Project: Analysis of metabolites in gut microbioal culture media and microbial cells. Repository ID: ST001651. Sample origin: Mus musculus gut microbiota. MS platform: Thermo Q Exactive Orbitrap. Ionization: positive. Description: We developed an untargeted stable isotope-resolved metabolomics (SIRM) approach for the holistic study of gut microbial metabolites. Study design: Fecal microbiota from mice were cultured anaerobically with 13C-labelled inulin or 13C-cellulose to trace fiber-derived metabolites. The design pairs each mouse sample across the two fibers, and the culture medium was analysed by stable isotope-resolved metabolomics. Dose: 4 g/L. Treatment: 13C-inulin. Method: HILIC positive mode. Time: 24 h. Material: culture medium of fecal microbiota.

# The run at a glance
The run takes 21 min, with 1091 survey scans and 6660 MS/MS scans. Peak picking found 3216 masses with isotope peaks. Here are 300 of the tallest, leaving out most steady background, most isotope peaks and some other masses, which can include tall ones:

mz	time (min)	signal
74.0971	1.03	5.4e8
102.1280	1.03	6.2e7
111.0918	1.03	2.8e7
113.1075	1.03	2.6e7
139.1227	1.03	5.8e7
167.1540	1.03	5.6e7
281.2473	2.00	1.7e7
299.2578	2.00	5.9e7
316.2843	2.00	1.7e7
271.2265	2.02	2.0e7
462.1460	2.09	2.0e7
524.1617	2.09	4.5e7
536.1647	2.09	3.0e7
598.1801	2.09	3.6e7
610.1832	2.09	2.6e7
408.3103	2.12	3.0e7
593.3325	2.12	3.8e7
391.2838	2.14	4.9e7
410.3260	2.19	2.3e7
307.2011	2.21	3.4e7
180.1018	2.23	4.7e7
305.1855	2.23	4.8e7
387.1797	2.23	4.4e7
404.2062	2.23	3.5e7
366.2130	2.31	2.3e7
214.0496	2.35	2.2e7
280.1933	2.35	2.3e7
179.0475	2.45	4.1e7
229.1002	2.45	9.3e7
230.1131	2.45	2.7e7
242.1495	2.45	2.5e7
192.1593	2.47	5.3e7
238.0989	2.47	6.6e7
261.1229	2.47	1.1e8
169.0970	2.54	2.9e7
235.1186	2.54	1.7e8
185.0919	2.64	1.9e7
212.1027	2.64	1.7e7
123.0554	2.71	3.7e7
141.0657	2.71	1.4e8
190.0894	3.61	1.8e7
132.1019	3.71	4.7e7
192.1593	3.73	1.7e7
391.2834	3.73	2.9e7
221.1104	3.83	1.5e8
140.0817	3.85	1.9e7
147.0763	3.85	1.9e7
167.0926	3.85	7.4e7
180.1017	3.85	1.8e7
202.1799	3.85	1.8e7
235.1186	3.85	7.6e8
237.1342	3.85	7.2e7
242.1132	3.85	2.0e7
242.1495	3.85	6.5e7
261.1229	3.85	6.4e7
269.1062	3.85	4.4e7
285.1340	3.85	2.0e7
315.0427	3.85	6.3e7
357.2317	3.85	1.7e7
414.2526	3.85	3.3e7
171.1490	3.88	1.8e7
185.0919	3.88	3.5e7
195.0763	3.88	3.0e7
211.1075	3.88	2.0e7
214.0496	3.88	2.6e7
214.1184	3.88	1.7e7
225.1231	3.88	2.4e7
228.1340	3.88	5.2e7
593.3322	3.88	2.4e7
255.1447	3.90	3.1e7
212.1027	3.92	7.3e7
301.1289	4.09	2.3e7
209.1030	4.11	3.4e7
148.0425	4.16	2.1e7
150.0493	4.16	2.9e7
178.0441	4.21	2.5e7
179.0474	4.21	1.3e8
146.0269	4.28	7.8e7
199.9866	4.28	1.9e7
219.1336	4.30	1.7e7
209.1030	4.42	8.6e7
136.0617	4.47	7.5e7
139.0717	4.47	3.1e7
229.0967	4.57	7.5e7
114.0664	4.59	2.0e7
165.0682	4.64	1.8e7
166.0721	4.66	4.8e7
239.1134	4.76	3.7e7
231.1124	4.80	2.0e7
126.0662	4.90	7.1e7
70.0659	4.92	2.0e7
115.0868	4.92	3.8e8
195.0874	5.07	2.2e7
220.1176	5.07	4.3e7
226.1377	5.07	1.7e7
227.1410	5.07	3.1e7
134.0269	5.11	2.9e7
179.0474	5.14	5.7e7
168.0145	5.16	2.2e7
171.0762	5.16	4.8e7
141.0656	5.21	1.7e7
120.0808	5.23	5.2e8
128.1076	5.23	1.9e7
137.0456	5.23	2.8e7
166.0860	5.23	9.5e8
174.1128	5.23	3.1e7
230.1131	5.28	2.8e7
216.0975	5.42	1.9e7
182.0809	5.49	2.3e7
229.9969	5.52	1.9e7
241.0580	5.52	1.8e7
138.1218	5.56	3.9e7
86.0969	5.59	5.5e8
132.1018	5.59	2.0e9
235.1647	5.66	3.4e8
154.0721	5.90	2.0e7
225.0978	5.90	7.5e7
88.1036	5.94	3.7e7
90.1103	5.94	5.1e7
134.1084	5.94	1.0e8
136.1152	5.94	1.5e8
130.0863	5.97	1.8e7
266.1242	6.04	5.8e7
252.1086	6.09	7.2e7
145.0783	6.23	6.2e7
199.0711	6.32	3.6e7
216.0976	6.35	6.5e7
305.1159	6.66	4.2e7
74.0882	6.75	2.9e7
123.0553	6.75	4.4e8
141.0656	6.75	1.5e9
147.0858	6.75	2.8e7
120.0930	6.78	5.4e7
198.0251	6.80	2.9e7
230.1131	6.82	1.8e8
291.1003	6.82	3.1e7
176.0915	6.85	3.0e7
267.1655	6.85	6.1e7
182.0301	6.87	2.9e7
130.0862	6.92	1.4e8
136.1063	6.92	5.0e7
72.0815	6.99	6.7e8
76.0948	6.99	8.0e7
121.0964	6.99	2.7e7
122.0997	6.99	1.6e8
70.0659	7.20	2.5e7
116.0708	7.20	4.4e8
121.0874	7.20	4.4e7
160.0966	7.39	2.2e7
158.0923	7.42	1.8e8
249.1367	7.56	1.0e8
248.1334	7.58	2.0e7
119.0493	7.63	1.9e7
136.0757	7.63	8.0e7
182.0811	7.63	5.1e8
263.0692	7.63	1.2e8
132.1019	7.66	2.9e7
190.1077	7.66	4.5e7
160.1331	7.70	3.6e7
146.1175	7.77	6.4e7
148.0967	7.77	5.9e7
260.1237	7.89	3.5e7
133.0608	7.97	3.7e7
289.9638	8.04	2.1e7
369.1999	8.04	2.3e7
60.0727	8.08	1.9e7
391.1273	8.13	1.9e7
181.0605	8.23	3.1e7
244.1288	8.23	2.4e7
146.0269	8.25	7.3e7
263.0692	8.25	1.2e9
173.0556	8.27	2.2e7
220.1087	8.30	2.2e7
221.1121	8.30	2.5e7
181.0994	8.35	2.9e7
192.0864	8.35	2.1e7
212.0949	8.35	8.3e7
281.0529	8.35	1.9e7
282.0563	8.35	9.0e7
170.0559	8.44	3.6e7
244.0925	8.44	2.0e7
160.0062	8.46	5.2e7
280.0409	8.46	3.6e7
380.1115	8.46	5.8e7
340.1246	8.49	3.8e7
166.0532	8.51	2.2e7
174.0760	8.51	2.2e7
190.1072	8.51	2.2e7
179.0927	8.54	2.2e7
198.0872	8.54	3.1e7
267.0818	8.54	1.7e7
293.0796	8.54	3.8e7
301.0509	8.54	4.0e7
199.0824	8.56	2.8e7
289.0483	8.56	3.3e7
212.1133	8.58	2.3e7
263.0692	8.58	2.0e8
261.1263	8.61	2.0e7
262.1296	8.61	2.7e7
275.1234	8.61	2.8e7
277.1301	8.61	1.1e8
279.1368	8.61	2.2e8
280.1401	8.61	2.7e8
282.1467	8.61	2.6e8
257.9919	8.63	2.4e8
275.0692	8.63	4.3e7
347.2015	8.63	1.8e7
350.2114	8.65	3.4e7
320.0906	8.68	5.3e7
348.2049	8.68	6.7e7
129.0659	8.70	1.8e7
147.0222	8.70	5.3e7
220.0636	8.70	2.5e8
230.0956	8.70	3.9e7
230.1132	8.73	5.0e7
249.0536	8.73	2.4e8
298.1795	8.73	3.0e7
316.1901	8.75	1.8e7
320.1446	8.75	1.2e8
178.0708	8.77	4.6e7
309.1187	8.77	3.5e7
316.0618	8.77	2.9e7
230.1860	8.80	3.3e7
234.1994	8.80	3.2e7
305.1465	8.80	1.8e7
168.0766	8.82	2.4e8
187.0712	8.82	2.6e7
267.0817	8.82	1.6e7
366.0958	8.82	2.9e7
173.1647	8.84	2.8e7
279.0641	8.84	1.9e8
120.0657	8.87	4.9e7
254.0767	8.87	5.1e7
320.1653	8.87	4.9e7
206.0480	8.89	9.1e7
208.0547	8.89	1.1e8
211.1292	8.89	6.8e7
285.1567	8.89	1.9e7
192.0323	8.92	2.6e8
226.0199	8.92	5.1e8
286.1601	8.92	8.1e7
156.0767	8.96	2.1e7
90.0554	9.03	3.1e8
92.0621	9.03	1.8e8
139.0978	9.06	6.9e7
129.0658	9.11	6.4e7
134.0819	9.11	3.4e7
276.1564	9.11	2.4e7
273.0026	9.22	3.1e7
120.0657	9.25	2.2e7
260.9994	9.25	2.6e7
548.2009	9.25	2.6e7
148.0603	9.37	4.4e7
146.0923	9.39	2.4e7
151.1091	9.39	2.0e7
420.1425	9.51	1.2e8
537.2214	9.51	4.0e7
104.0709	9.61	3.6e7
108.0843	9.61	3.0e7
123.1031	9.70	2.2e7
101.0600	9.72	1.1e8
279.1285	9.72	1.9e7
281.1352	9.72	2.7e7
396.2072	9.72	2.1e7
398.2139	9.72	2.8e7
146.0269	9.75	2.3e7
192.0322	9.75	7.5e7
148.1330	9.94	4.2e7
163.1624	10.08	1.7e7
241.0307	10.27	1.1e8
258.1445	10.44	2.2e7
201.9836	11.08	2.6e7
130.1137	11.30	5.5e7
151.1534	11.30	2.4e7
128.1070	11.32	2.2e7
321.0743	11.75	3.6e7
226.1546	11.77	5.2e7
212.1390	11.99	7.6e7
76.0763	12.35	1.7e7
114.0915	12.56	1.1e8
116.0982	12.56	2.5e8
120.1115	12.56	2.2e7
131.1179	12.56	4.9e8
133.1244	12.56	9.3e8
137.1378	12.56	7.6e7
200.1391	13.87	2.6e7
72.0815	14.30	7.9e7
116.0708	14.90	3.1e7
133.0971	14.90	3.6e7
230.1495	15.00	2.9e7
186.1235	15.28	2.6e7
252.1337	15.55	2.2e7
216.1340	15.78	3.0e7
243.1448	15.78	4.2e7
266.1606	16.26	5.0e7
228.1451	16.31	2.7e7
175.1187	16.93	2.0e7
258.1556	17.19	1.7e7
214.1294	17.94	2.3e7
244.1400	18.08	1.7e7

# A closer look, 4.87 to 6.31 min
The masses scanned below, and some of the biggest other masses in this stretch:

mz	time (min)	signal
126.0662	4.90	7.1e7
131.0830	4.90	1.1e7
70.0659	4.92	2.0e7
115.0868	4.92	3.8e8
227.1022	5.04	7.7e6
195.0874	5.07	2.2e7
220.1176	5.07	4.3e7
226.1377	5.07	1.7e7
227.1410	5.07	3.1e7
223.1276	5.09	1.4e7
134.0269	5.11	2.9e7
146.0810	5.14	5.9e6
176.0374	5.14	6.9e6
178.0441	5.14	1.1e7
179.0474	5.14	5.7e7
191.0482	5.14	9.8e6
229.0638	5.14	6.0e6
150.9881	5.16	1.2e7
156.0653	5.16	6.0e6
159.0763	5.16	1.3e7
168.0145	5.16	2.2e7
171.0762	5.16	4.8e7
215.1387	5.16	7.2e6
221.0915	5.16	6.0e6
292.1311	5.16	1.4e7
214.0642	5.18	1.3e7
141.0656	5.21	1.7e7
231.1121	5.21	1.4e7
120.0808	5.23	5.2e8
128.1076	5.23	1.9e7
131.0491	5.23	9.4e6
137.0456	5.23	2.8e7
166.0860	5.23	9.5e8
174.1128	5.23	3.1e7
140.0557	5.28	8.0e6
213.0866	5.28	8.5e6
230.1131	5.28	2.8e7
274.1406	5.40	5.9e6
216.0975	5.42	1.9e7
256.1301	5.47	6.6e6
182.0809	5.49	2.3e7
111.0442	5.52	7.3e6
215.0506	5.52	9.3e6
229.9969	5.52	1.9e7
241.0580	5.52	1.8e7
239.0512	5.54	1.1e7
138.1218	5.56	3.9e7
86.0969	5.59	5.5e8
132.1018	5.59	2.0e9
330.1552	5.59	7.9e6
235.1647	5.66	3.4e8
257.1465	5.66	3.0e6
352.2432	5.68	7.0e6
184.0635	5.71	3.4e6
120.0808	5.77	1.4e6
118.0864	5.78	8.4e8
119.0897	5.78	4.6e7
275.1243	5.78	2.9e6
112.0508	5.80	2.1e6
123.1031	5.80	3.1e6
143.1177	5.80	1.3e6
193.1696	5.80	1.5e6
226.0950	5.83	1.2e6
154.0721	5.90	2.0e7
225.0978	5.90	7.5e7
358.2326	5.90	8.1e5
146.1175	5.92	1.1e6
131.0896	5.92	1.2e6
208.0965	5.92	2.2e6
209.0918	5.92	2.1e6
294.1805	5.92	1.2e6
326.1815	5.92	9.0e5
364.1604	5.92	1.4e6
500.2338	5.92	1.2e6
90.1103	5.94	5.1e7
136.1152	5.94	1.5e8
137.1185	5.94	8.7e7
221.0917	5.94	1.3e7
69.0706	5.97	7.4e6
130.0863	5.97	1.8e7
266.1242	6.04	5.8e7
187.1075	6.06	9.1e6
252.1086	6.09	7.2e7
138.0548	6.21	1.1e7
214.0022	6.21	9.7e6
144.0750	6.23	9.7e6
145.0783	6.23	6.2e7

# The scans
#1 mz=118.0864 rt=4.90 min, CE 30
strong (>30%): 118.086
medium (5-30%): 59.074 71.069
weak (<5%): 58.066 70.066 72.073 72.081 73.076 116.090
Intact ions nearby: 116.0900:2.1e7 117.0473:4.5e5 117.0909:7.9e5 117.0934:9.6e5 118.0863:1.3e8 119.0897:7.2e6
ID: Ion formula C5H12NO2+; adduct and structure open.
Annotated peaks: 58.066 = C3H8N+ (C2H4O2 lost); 70.066 = C4H8N+ (CH4O2 lost); 72.081 = C4H10N+ (CH2O2 lost); 118.086 = C5H12NO2+ precursor

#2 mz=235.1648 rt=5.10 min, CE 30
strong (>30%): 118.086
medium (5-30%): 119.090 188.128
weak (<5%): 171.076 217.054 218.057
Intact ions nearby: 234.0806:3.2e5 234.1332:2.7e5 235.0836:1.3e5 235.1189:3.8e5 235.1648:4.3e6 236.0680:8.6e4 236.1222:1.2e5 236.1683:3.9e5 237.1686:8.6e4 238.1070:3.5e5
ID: Ion formula C10H23N2O4+; adduct and structure open. Likely class: Carboxylic acids and derivatives.
Annotated peaks: 118.086 = C5H12NO2+; 188.128 = C9H18NO3+ (CH5NO lost)

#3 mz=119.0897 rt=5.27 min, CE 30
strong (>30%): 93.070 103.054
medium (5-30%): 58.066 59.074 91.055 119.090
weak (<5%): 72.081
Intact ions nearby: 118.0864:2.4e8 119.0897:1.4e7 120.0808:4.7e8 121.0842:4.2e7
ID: Formula: undetermined. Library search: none.

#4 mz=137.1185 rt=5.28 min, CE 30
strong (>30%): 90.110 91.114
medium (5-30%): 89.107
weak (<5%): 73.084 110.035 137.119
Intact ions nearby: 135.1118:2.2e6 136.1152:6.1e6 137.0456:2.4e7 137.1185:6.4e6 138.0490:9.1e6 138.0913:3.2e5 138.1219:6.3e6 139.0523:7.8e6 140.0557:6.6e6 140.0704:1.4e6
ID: Precursor loses CH2O2 to 91.114. Formula: undetermined. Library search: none. The spectrum may be mixed.

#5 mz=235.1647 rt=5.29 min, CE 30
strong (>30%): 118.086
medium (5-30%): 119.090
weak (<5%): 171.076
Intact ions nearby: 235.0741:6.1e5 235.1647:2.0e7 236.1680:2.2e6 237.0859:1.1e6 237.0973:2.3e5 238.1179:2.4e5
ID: Ion formula C10H23N2O4+; adduct and structure open. Likely class: Carboxylic acids and derivatives.
Annotated peaks: 118.086 = C5H12NO2+

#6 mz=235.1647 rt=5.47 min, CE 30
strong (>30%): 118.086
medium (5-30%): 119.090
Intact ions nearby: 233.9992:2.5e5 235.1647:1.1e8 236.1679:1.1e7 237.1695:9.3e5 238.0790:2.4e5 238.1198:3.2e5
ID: Ion formula C10H23N2O4+; adduct and structure open. Likely class: Carboxylic acids and derivatives.
Annotated peaks: 118.086 = C5H12NO2+

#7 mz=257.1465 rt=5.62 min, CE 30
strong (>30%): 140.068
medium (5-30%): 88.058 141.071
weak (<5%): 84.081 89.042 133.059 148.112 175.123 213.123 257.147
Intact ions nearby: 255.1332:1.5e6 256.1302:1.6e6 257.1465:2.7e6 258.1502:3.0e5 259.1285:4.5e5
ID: Ion formula C10H22N2NaO4+; adduct and structure open. Another ion of the same compound would help confirm this.
Annotated peaks: 140.068 = C5H11NNaO2+; 257.147 = C10H22N2NaO4+ precursor

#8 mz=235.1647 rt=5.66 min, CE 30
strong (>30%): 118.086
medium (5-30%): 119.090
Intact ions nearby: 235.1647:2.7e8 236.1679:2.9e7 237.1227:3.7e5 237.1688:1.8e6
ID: Ion formula C10H23N2O4+; adduct and structure open. Likely class: Carboxylic acids and derivatives.
Annotated peaks: 118.086 = C5H12NO2+

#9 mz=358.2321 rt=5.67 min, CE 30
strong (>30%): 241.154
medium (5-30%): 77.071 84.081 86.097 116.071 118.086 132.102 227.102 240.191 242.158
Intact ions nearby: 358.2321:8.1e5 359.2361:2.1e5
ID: Low-mass fragments fit 132.102 C6H14NO2+, 118.086 C5H12NO2+, 116.071 C5H10NO2+, 86.097 C5H12N+, 84.081 C5H10N+, 77.071 C2H9N2O+. Often a marker: 86.097 (leucine or isoleucine immonium); isomers are possible. Formula: undetermined. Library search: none.

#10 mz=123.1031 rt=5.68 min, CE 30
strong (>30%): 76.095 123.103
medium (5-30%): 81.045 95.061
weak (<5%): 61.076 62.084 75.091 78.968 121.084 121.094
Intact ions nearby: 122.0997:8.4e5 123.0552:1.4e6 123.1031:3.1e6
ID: Formula: undetermined. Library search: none.

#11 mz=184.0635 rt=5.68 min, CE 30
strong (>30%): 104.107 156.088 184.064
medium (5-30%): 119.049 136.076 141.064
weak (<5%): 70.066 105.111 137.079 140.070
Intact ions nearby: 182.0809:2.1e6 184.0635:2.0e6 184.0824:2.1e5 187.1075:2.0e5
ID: [M+H]+ of C5H13NO4S; best candidate, uncertain: choline sulfate, C[N+](C)(C)CCOS(=O)(=O)[O-].
Annotated peaks: 70.066 = C4H8N+; 104.107 = C5H14NO+ (SO3 lost); 184.064 = C5H14NO4S+ precursor
Chance of each structure for C5H13NO4S [M+H]+: 52% choline sulfate, C[N+](C)(C)CCOS(=O)(=O)[O-]; 48% not listed

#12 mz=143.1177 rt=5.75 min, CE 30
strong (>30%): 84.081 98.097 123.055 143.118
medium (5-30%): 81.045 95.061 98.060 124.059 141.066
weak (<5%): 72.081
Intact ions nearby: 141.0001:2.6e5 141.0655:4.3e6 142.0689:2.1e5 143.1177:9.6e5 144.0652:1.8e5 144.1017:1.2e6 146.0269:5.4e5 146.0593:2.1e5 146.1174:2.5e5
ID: Tentative composition C7H15N2O+.

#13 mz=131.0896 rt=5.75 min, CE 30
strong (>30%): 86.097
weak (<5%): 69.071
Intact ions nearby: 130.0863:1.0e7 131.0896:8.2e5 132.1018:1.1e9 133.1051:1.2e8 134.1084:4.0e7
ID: Ion formula C6H12NO2+; adduct and structure open. The selected precursor is its M+1 isotope peak.

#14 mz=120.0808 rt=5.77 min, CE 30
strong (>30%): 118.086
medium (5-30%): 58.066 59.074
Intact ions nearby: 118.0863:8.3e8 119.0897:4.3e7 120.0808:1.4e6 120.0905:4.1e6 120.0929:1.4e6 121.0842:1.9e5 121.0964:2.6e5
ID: Ion formula C8H10N+; adduct and structure open. Possibly formed in the source. Much of the strong signal is not assigned to this ion. The spectrum may be mixed.

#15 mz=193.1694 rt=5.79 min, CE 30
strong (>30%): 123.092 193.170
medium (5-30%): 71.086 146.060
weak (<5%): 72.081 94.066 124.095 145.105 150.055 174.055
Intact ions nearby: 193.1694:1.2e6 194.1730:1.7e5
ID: Likely formula C12H20N2 ([M+H]+, ion C12H21N2+). Likely class: Pyridines and derivatives.
Annotated peaks: 71.086 = C5H11+; 72.081 = C4H10N+; 94.066 = C6H8N+ (C6H13N lost); 123.092 = C7H11N2+ (C5H10 lost); 193.170 = C12H21N2+ precursor

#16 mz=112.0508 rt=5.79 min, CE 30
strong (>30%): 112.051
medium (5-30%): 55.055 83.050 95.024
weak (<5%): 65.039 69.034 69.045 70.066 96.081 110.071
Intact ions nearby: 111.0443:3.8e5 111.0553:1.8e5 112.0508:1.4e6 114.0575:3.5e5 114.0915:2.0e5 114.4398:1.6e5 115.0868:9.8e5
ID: Ion formula C4H6N3O+; adduct and structure open. This scan alone may not settle the call.

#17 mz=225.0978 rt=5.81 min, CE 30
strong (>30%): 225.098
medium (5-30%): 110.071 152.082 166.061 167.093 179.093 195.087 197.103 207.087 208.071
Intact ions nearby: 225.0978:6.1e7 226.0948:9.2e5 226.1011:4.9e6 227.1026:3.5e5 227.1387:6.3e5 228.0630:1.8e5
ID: Likely formula C9H12N4O3 ([M+H]+, ion C9H13N4O3+). Likely class: Carboxylic acids and derivatives.
Annotated peaks: 110.071 = C5H8N3+; 152.082 = C7H10N3O+ (C2H3NO2 lost); 166.061 = C7H8N3O2+ (C2H5NO lost); 167.093 = C7H11N4O+ (C2H2O2 lost); 179.093 = C8H11N4O+ (CH2O2 lost); 195.087 = C8H11N4O2+ (CH2O lost); 197.103 = C8H13N4O2+ (CO lost); 207.087 = C9H11N4O2+ (H2O lost); 208.071 = C9H10N3O3+ (NH3 lost); 225.098 = C9H13N4O3+ precursor
Chance of each structure for C9H12N4O3 [M+H]+: 15% O=C1NC(Cc2cnc[nH]2)C(=O)NC1CO (in silico); 85% not listed

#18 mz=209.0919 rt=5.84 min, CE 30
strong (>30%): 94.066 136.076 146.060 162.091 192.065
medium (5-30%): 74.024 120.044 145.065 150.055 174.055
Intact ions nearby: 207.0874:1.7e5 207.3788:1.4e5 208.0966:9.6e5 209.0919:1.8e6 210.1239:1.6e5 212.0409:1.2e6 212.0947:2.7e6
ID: Best structure, with high confidence: Kynurenine, Nc1ccccc1C(=O)CC(N)C(=O)O (C10H12N2O3, [M+H]+). Likely class: Organooxygen compounds.
Annotated peaks: 74.024 = C2H4NO2+; 94.066 = C6H8N+; 120.044 = C7H6NO+ (C3H7NO2 lost); 136.076 = C8H10NO+ (C2H3NO2 lost); 146.060 = C9H8NO+ (CH5NO2 lost); 150.055 = C8H8NO2+ (C2H5NO lost); 174.055 = C10H8NO2+ (H2O + NH3 lost); 192.065 = C10H10NO3+ (NH3 lost)
Chance of each structure for C10H12N2O3 [M+H]+: 93% Kynurenine, Nc1ccccc1C(=O)CC(N)C(=O)O; 7% not listed

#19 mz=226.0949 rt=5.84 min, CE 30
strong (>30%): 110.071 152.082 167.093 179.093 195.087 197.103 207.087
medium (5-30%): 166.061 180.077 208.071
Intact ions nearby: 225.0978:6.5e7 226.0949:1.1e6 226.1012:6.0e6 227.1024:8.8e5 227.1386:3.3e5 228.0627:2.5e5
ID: Low-mass fragments fit 152.082 C7H10N3O+, 110.071 C5H8N3+. Often a marker: 110.071 (histidine immonium); isomers are possible. Formula: undetermined. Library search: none. The spectrum may be mixed.

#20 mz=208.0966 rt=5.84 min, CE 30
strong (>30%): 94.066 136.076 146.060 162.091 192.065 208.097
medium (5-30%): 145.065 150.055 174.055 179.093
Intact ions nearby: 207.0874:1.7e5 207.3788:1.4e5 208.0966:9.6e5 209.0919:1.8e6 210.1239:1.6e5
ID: Likely formula C11H13NO3 ([M+H]+, ion C11H14NO3+).
Annotated peaks: 94.066 = C6H8N+; 136.076 = C8H10NO+ (C3H4O2 lost); 145.065 = C10H9O+ (CH5NO2 lost); 146.060 = C9H8NO+ (C2H6O2 lost); 150.055 = C8H8NO2+ (C3H6O lost); 162.091 = C10H12NO+ (CH2O2 lost); 174.055 = C10H8NO2+; 192.065 = C10H10NO3+ (CH4 lost); 208.097 = C11H14NO3+ precursor

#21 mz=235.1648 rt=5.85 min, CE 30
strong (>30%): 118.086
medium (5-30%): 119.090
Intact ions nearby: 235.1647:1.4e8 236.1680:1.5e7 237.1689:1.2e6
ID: Ion formula C10H23N2O4+; adduct and structure open. Likely class: Carboxylic acids and derivatives.
Annotated peaks: 118.086 = C5H12NO2+

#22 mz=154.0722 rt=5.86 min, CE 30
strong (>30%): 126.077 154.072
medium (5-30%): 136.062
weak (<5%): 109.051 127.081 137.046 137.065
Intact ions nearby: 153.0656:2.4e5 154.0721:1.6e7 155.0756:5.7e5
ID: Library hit: Nc1ncnc(N)c1NC=O; C5H7N5O; [M+H]+. Class: Organoheterocyclic compounds / Diazines.
Annotated peaks: 109.051 = C4H5N4+ (CH3NO lost); 136.062 = C5H6N5+ (H2O lost); 137.046 = C5H5N4O+ (NH3 lost); 154.072 = C5H8N5O+ precursor

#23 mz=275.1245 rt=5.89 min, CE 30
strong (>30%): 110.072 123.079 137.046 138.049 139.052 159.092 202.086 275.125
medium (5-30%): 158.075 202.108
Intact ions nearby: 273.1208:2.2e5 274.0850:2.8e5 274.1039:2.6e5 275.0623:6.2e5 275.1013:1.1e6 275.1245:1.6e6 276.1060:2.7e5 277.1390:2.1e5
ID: Low-mass fragments fit 137.046 C5H5N4O+, 110.072 C5H8N3+. Often a marker: 110.072 (histidine immonium); isomers are possible. Formula: undetermined. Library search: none. The spectrum may be mixed.

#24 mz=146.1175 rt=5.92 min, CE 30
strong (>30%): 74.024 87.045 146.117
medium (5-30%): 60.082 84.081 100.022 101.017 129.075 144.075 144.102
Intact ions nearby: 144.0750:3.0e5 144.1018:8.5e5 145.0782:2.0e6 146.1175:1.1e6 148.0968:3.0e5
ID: Ion formula C7H16NO2+; adduct and structure open.
Annotated peaks: 60.082 = C3H10N+ (C4H6O2 lost); 74.024 = C2H4NO2+ (C5H12 lost); 84.081 = C5H10N+ (C2H6O2 lost); 87.045 = C4H7O2+ (C3H9N lost); 146.117 = C7H16NO2+ precursor

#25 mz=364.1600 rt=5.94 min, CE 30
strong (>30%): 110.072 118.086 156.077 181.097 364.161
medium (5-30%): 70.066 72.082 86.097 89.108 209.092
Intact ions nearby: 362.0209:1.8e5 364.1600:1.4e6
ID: Likely formula C16H21N5O5 ([M+H]+, ion C16H22N5O5+). This scan alone may not settle the call.
Annotated peaks: 70.066 = C4H8N+; 72.082 = C4H10N+; 86.097 = C5H12N+; 89.108 = C4H13N2+; 110.072 = C5H8N3+; 118.086 = C5H12NO2+; 156.077 = C6H10N3O2+; 181.097 = C9H13N2O2+; 209.092 = C10H13N2O3+; 364.161 = C16H22N5O5+ precursor
Chance of each structure: 13% O=C1CCC(C(=O)N2CCCC2C(=O)NC(Cc2cnc[nH]2)C(=O)O)N1 as [M+H]+ (in silico); 6% NC(CCC(=O)O)C(=O)N1CCCC1C(=O)NC(Cc1cnc[nH]1)C(=O)O as [M+H-H2O]+; 81% not listed

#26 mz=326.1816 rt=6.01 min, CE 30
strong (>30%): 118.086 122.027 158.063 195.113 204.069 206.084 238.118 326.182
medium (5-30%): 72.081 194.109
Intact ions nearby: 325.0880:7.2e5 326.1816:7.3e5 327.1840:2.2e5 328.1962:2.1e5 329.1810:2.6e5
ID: Low-mass fragments fit 118.086 C5H12NO2+, 72.081 C4H10N+. Formula: undetermined. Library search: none.

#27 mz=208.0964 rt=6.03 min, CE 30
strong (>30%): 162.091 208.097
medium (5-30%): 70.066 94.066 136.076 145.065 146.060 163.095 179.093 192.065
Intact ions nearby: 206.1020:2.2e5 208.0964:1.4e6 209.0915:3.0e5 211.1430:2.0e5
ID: Likely formula C11H13NO3 ([M+H]+, ion C11H14NO3+).
Annotated peaks: 70.066 = C4H8N+; 94.066 = C6H8N+; 136.076 = C8H10NO+ (C3H4O2 lost); 145.065 = C10H9O+ (CH5NO2 lost); 146.060 = C9H8NO+ (C2H6O2 lost); 162.091 = C10H12NO+ (CH2O2 lost); 192.065 = C10H10NO3+ (CH4 lost); 208.097 = C11H14NO3+ precursor

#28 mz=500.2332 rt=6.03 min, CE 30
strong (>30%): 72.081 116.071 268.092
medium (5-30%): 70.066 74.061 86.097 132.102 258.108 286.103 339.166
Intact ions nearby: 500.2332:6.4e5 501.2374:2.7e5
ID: Tentative composition C21H34N5O9+.
Annotated peaks: 70.066 = C4H8N+; 72.081 = C4H10N+; 74.061 = C3H8NO+; 86.097 = C5H12N+; 116.071 = C5H10NO2+; 132.102 = C6H14NO2+; 258.108 = C10H16N3O5+; 268.092 = C11H14N3O5+; 286.103 = C11H16N3O6+

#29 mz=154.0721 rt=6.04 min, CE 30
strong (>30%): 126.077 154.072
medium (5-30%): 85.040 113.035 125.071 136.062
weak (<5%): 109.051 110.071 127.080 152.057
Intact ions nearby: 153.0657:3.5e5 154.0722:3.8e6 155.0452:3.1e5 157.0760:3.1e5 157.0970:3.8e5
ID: [M+H]+ of C5H7N5O; best candidate, uncertain: Nc1ncnc(N)c1NC=O. Likely class: Diazines.
Annotated peaks: 85.040 = C3H5N2O+ (C2H3N3 lost); 136.062 = C5H6N5+ (H2O lost); 154.072 = C5H8N5O+ precursor
Chance of each structure for C5H7N5O [M+H]+: 65% Nc1ncnc(N)c1NC=O; 35% not listed

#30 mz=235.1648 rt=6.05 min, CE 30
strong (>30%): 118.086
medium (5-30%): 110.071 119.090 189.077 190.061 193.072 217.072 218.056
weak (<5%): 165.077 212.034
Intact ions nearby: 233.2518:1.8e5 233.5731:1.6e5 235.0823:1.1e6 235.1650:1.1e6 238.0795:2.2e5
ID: Tentative composition C10H23N2O4+. This scan alone may not settle the call. The spectrum may be mixed.
Annotated peaks: 118.086 = C5H12NO2+

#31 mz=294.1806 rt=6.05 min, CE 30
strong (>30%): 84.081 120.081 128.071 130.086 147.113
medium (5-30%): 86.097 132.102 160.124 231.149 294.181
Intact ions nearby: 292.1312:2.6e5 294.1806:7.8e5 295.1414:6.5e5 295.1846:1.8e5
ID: Candidate ion formulas, none certain: C15H24N3O3+ 0.79. If C15H24N3O3+: peaks explained: 231.149 C14H19N2O+, 147.113 C6H15N2O2+, 132.102 C6H14NO2+, 130.086 C6H12NO2+, 128.071 C6H10NO2+, 120.081 C8H10N+, 86.097 C5H12N+, 84.081 C5H10N+. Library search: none. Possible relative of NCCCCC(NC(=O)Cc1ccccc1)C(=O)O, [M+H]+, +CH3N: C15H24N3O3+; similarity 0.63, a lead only.

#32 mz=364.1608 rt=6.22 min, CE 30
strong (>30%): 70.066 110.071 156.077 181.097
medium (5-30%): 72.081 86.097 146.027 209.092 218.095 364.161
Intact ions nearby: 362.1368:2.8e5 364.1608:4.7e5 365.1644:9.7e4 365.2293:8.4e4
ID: Tentative composition C16H22N5O5+. Another ion of the same compound would help confirm this.
Annotated peaks: 70.066 = C4H8N+; 72.081 = C4H10N+; 86.097 = C5H12N+; 110.071 = C5H8N3+; 156.077 = C6H10N3O2+; 181.097 = C9H13N2O2+; 209.092 = C10H13N2O3+; 364.161 = C16H22N5O5+ precursor

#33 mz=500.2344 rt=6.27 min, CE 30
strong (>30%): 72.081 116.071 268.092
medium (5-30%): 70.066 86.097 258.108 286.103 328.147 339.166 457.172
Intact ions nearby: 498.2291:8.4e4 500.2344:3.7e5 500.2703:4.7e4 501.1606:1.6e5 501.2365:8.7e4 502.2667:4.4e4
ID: Tentative composition C21H34N5O9+.
Annotated peaks: 70.066 = C4H8N+; 72.081 = C4H10N+; 86.097 = C5H12N+; 116.071 = C5H10NO2+; 258.108 = C10H16N3O5+; 268.092 = C11H14N3O5+; 286.103 = C11H16N3O6+; 328.147 = C9H22N5O8+

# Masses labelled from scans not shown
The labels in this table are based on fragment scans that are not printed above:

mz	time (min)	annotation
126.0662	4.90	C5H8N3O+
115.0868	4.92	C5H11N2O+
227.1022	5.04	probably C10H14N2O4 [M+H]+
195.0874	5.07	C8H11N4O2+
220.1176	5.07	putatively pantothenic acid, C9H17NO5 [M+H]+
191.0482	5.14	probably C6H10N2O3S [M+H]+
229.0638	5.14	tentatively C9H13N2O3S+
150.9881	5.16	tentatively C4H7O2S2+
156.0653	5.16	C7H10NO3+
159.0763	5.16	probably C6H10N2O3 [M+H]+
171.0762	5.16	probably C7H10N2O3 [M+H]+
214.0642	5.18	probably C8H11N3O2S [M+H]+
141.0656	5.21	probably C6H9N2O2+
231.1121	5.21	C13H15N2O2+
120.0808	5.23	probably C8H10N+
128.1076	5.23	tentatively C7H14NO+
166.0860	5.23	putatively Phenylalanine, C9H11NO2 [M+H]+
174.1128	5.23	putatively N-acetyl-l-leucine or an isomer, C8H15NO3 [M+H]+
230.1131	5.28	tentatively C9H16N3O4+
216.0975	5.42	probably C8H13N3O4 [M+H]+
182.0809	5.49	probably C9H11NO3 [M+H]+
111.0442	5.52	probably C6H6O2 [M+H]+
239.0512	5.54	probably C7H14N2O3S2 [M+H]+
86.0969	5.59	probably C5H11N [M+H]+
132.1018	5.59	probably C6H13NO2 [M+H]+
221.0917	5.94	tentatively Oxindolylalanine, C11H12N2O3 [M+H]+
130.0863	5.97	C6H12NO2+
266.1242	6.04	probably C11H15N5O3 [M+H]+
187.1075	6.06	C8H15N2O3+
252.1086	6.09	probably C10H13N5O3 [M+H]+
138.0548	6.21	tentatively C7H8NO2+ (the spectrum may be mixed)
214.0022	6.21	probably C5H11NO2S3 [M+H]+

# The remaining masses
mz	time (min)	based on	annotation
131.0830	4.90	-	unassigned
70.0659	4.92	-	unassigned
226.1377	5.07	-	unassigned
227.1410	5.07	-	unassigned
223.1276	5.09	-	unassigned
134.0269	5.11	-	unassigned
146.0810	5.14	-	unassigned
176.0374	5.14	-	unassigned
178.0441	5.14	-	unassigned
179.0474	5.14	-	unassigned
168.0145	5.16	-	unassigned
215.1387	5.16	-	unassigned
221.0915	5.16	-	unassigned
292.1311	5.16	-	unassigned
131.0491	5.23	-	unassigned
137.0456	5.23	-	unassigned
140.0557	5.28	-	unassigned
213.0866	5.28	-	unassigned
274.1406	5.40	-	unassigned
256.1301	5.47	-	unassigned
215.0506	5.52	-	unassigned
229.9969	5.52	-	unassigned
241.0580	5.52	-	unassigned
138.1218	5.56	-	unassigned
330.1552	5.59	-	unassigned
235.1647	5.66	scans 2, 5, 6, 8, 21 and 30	C10H23N2O4+
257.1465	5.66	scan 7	probably C10H22N2NaO4+
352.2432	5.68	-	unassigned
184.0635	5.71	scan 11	tentatively choline sulfate, C5H13NO4S [M+H]+
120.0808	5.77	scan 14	probably C8H10N+ (the spectrum may be mixed)
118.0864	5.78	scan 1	C5H12NO2+
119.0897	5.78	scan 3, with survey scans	probably an isotope peak of 118.0864
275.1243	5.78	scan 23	unassigned
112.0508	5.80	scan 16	probably C4H6N3O+
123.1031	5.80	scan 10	unassigned
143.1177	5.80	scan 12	tentatively C7H15N2O+
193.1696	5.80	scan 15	probably C12H20N2 [M+H]+
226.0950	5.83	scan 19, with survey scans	probably an isotope peak of 225.0978
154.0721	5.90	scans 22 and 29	putatively Nc1ncnc(N)c1NC=O, C5H7N5O [M+H]+
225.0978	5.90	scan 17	probably C9H12N4O3 [M+H]+
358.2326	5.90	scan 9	unassigned
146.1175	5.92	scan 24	C7H16NO2+
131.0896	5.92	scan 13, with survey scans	probably an isotope peak of 130.0863
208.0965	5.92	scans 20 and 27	probably C11H13NO3 [M+H]+
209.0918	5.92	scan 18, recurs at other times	Kynurenine, C10H12N2O3 [M+H]+ (perhaps background, or a peak's tail)
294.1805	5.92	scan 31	unassigned
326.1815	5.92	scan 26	unassigned
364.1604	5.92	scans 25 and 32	probably C16H21N5O5 [M+H]+
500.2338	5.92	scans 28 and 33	tentatively C21H34N5O9+
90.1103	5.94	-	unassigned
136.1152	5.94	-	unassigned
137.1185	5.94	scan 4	unassigned
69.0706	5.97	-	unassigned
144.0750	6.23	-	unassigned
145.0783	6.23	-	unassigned